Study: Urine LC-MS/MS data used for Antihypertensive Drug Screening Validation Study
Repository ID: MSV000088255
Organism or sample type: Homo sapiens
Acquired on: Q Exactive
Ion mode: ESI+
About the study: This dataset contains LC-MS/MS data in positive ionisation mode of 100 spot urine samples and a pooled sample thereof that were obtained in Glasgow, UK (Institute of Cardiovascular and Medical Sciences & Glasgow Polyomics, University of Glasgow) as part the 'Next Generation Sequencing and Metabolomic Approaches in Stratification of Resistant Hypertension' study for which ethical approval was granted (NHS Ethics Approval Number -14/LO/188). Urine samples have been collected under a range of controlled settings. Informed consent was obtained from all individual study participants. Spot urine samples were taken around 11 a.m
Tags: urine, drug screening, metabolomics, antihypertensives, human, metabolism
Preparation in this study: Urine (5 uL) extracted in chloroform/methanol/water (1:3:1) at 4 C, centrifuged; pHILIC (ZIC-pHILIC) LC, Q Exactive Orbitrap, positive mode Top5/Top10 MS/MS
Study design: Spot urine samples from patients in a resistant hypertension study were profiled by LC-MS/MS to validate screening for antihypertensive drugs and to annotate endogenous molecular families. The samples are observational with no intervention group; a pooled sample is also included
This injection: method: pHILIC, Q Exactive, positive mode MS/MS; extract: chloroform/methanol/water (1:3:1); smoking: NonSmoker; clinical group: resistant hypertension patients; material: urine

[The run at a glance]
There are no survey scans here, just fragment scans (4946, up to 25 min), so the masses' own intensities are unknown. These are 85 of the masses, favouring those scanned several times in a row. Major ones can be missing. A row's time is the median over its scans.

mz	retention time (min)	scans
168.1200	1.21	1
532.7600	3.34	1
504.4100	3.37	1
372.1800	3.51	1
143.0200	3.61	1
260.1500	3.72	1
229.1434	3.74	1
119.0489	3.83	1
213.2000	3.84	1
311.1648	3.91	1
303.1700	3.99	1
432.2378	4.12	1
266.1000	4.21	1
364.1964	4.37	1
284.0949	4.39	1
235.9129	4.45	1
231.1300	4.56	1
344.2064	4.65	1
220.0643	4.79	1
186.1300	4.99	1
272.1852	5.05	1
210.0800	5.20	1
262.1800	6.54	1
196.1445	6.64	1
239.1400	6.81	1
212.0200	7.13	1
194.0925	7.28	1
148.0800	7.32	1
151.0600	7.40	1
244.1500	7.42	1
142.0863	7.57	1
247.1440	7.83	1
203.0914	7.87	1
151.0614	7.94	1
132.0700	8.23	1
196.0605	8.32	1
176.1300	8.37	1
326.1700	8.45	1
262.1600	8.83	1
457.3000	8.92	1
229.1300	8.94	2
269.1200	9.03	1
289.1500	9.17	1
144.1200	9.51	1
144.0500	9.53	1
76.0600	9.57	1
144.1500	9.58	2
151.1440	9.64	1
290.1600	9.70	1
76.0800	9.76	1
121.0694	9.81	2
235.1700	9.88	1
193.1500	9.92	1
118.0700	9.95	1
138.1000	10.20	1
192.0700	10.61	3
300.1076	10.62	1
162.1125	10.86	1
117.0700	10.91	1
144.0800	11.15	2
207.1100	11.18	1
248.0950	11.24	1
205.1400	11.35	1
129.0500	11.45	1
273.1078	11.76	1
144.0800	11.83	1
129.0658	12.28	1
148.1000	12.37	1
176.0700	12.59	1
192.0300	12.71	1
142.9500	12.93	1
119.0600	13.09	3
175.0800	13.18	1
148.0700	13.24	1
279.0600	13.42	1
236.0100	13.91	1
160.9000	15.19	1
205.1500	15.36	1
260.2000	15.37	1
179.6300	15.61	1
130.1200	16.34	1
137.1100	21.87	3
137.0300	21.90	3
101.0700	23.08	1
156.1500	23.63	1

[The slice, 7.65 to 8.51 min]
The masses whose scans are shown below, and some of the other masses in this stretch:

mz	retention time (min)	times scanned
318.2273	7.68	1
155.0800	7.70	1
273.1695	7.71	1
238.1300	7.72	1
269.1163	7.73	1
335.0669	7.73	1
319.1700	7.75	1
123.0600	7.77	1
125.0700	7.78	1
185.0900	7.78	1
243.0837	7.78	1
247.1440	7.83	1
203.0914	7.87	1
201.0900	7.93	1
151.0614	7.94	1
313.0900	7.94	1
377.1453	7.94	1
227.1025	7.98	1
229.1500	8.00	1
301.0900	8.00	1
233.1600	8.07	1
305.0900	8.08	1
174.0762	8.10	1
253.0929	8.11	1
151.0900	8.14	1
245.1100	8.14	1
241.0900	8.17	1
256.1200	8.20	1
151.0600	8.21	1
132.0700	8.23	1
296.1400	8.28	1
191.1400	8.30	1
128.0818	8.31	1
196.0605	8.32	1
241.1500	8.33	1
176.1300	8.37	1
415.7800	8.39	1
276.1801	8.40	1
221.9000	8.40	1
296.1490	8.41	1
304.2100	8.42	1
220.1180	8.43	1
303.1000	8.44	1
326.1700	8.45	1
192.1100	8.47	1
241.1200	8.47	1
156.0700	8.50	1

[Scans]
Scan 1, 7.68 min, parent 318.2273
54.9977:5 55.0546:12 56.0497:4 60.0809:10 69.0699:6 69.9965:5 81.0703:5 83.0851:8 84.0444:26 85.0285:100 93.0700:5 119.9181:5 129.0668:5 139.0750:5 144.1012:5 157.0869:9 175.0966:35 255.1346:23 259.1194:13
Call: acylcarnitine; CAR 9:0;O; C16H31NO5; [M+H]+.
Assigned peaks: 55.0546 C4H7+; 56.0497 C3H6N+; 60.0809 C3H10N+; 69.0699 C5H9+; 81.0703 C6H9+; 83.0851 C6H11+; 84.0444 C4H6NO+; 85.0285 C4H5O2+; 93.0700 C7H9+; 139.0750 C8H11O2+; 144.1012 C7H14NO2+; 175.0966 C8H15O4+

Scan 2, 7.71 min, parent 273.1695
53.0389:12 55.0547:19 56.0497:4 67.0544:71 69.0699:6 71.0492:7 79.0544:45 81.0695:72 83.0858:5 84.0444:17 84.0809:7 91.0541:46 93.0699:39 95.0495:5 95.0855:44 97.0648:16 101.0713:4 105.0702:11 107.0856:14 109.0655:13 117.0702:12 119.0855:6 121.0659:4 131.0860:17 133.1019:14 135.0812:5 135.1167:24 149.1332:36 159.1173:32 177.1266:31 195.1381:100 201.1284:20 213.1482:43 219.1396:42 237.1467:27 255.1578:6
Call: Small ions: 159.1173 C12H15+, 135.1167 C10H15+, 131.0860 C10H11+, 107.0856 C8H11+, 97.0648 C6H9O+, 95.0855 C7H11+, 95.0495 C6H7O+, 93.0699 C7H9+, 84.0809 C5H10N+, 84.0444 C4H6NO+, 81.0695 C6H9+, 79.0544 C6H7+, 71.0492 C4H7O+, 69.0699 C5H9+, 67.0544 C5H7+, 55.0547 C4H7+, 53.0389 C4H5+.

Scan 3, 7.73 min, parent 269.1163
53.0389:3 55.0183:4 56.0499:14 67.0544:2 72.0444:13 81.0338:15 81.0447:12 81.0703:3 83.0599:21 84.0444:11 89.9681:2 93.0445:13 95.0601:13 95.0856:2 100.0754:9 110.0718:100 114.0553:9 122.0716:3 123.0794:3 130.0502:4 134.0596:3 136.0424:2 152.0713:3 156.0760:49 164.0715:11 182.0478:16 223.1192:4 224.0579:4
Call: Small ions: 100.0754 C5H10NO+, 95.0601 C5H7N2+, 93.0445 C5H5N2+, 84.0444 C4H6NO+, 83.0599 C4H7N2+, 81.0447 C4H5N2+, 81.0338 C5H5O+, 72.0444 C3H6NO+, 56.0499 C3H6N+.

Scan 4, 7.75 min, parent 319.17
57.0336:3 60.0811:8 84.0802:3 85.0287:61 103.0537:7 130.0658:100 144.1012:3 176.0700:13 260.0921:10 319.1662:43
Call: Small ions: 103.0537 C8H7+, 85.0287 C4H5O2+, 60.0811 C3H10N+.

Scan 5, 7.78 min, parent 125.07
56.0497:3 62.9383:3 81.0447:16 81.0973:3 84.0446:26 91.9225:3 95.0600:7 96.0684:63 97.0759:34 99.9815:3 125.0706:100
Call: Small ions: 97.0759 C5H9N2+, 95.0600 C5H7N2+, 84.0446 C4H6NO+, 81.0447 C4H5N2+.

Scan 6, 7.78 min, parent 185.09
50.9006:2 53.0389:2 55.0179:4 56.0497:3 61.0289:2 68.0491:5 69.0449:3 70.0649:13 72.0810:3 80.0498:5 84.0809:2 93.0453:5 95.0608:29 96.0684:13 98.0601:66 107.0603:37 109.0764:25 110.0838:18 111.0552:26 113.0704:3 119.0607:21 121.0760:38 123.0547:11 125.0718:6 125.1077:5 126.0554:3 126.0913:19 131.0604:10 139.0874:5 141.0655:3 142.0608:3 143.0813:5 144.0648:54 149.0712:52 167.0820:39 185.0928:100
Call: Small ions: 143.0813 C6H11N2O2+, 111.0552 C5H7N2O+, 107.0603 C6H7N2+, 70.0649 C4H8N+, 68.0491 C4H6N+.

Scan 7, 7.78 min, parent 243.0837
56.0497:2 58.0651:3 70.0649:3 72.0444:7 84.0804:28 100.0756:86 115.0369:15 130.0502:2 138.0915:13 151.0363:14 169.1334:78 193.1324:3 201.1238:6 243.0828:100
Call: Small ions: 138.0915 C8H12NO+, 100.0756 C5H10NO+, 84.0804 C5H10N+, 72.0444 C3H6NO+.

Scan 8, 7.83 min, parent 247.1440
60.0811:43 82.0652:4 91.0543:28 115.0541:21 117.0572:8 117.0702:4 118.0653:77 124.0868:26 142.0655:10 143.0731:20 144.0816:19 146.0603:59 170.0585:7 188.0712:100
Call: Level 2: Hypaphorine | C14H19N2O2 | [M]+ | C[N+](C)(C)C(Cc1c[nH]c2ccccc12)C(=O)O A positional isomer or stereoisomer could give the same spectrum. Compound class: Carboxylic acids and derivatives.
Assigned peaks: 60.0811 C3H10N+ protonated trimethylamine; 91.0543 C7H7+; 115.0541 C9H7+; 117.0702 C9H9+; 118.0653 C8H8N+ (piece *c1c[nH]c2ccccc12); 142.0655 C10H8N+; 143.0731 C10H9N+•; 144.0816 C10H10N+; 146.0603 C9H8NO+; 188.0712 C11H10NO2+ (piece *C(Cc1c[nH]c2ccccc12)C(=O)O)

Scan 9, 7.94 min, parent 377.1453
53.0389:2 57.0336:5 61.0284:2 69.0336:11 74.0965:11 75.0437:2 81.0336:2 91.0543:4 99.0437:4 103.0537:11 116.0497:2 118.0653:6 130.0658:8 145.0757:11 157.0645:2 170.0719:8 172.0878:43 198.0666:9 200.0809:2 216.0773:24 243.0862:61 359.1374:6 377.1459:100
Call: Riboflavin, C17H20N4O6, [M+H]+, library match (level 2). SMILES Cc1cc2nc3c(=O)[nH]c(=O)nc-3n(CC(O)C(O)C(O)CO)c2cc1C. Belongs to Pteridines and derivatives.
Assigned peaks: 53.0389 C4H5+; 57.0336 C3H5O+; 61.0284 C2H5O2+; 69.0336 C4H5O+; 75.0437 C3H7O2+; 81.0336 C5H5O+; 91.0543 C7H7+; 99.0437 C5H7O2+; 103.0537 C8H7+; 116.0497 C8H6N+; 118.0653 C8H8N+; 130.0658 C9H8N+; 145.0757 C9H9N2+; 157.0645 C11H9O+; 170.0719 C10H8N3+; 172.0878 C10H10N3+; 198.0666 C11H8N3O+; 200.0809 C11H10N3O+; 216.0773 C11H10N3O2+; 243.0862 C11H15O6+; 377.1459 precursor

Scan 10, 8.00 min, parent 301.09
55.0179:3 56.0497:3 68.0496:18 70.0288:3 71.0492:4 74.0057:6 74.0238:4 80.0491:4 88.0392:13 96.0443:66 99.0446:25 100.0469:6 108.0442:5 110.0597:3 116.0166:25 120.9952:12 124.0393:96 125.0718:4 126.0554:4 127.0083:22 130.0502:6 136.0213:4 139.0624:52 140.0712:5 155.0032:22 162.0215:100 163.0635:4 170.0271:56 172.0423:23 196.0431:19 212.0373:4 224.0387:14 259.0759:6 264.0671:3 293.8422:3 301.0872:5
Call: Small ions: 130.0502 C5H8NO3+, 124.0393 C6H6NO2+, 96.0443 C5H6NO+, 88.0392 C3H6NO2+, 68.0496 C4H6N+.

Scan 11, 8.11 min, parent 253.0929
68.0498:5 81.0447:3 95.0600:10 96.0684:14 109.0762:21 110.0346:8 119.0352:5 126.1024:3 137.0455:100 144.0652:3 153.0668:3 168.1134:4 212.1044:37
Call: Small ions: 137.0455 C5H5N4O+, 119.0352 C5H3N4+, 110.0346 C4H4N3O+, 109.0762 C6H9N2+, 95.0600 C5H7N2+, 68.0498 C4H6N+.

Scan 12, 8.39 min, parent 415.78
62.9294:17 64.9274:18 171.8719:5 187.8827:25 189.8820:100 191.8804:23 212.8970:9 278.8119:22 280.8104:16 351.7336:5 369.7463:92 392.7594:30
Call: Reads as inorganic or metal-containing ion. (p = 0.80)

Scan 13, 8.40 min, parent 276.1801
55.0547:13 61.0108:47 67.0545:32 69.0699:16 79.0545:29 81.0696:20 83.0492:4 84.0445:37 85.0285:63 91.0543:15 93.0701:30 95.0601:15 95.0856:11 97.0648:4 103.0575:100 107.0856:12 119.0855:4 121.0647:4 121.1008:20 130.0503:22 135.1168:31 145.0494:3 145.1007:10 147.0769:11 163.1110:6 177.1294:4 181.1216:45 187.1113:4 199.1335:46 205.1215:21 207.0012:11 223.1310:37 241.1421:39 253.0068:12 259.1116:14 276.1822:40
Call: Small ions: 130.0503 C5H8NO3+, 95.0856 C7H11+, 95.0601 C5H7N2+, 93.0701 C7H9+, 91.0543 C7H7+, 85.0285 C4H5O2+, 84.0445 C4H6NO+, 81.0696 C6H9+, 79.0545 C6H7+, 69.0699 C5H9+, 67.0545 C5H7+, 55.0547 C4H7+.

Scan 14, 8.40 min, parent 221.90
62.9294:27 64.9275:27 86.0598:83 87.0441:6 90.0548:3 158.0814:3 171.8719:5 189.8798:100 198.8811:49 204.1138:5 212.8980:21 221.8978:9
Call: Reads as inorganic or metal-containing ion. (p = 0.80)

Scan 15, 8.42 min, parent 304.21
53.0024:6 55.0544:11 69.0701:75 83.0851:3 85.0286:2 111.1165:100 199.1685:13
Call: Small ions: 111.1165 C8H15+, 69.0701 C5H9+, 55.0544 C4H7+.

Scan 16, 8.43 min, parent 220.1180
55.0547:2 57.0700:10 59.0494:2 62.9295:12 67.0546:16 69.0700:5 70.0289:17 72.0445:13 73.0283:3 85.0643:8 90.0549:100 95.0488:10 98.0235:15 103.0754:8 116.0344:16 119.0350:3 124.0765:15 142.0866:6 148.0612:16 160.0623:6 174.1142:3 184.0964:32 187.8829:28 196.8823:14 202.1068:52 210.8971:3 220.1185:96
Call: Formula C9H17NO5, ion [M+H]+. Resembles pantothenic acid (CC(C)(CO)C(O)C(=O)NCCC(=O)O) but not peak for peak; possibly an isomer. Compound class: Organooxygen compounds.
Assigned peaks: 57.0700 C4H9+; 59.0494 C3H7O+; 67.0546 C5H7+; 69.0700 C5H9+; 70.0289 C3H4NO+; 72.0445 C3H6NO+; 73.0283 C3H5O2+; 85.0643 C5H9O+; 90.0549 C3H8NO2+; 95.0488 C6H7O+; 98.0235 C4H4NO2+; 103.0754 C5H11O2+; 116.0344 C4H6NO3+; 124.0765 C7H10NO+; 142.0866 C7H12NO2+; 184.0964 C9H14NO3+; 202.1068 C9H16NO4+; 220.1185 precursor

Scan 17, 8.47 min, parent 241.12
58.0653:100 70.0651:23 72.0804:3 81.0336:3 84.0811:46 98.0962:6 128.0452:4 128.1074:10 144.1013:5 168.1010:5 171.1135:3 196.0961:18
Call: Small ions: 128.1074 C7H14NO+, 98.0962 C6H12N+, 84.0811 C5H10N+, 70.0651 C4H8N+, 58.0653 C3H8N+.

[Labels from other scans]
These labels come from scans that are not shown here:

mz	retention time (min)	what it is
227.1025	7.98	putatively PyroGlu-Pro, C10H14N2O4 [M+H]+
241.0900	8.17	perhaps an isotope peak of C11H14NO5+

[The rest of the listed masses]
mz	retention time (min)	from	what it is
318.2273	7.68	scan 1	CAR 9:0;O, C16H31NO5 [M+H]+
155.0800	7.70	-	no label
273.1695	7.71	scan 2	no label
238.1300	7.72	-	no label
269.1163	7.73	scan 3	no label
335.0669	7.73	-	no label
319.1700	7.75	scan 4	no label
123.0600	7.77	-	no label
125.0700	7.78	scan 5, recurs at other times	no label (perhaps background, or a peak's tail)
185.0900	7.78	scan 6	no label
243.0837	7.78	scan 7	no label
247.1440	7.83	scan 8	putatively Hypaphorine, C14H19N2O2 [M]+
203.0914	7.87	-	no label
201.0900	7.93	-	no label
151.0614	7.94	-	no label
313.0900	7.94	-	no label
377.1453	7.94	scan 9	putatively Riboflavin, C17H20N4O6 [M+H]+
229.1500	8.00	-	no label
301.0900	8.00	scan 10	no label
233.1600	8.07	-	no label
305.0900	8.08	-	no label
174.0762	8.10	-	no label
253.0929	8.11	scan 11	no label
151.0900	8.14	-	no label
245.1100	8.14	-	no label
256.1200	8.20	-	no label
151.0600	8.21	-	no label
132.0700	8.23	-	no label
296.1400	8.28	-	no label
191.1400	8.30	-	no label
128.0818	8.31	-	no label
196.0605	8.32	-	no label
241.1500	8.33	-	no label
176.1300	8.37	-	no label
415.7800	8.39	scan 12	probably an inorganic or metal-containing ion
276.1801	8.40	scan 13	no label
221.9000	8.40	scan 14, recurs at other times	probably an inorganic or metal-containing ion (perhaps background, or a peak's tail)
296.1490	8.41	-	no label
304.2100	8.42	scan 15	no label
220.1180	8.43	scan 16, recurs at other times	tentatively pantothenic acid or an isomer, C9H17NO5 [M+H]+ (perhaps background, or a peak's tail)
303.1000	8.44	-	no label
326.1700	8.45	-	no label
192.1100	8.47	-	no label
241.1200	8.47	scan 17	no label
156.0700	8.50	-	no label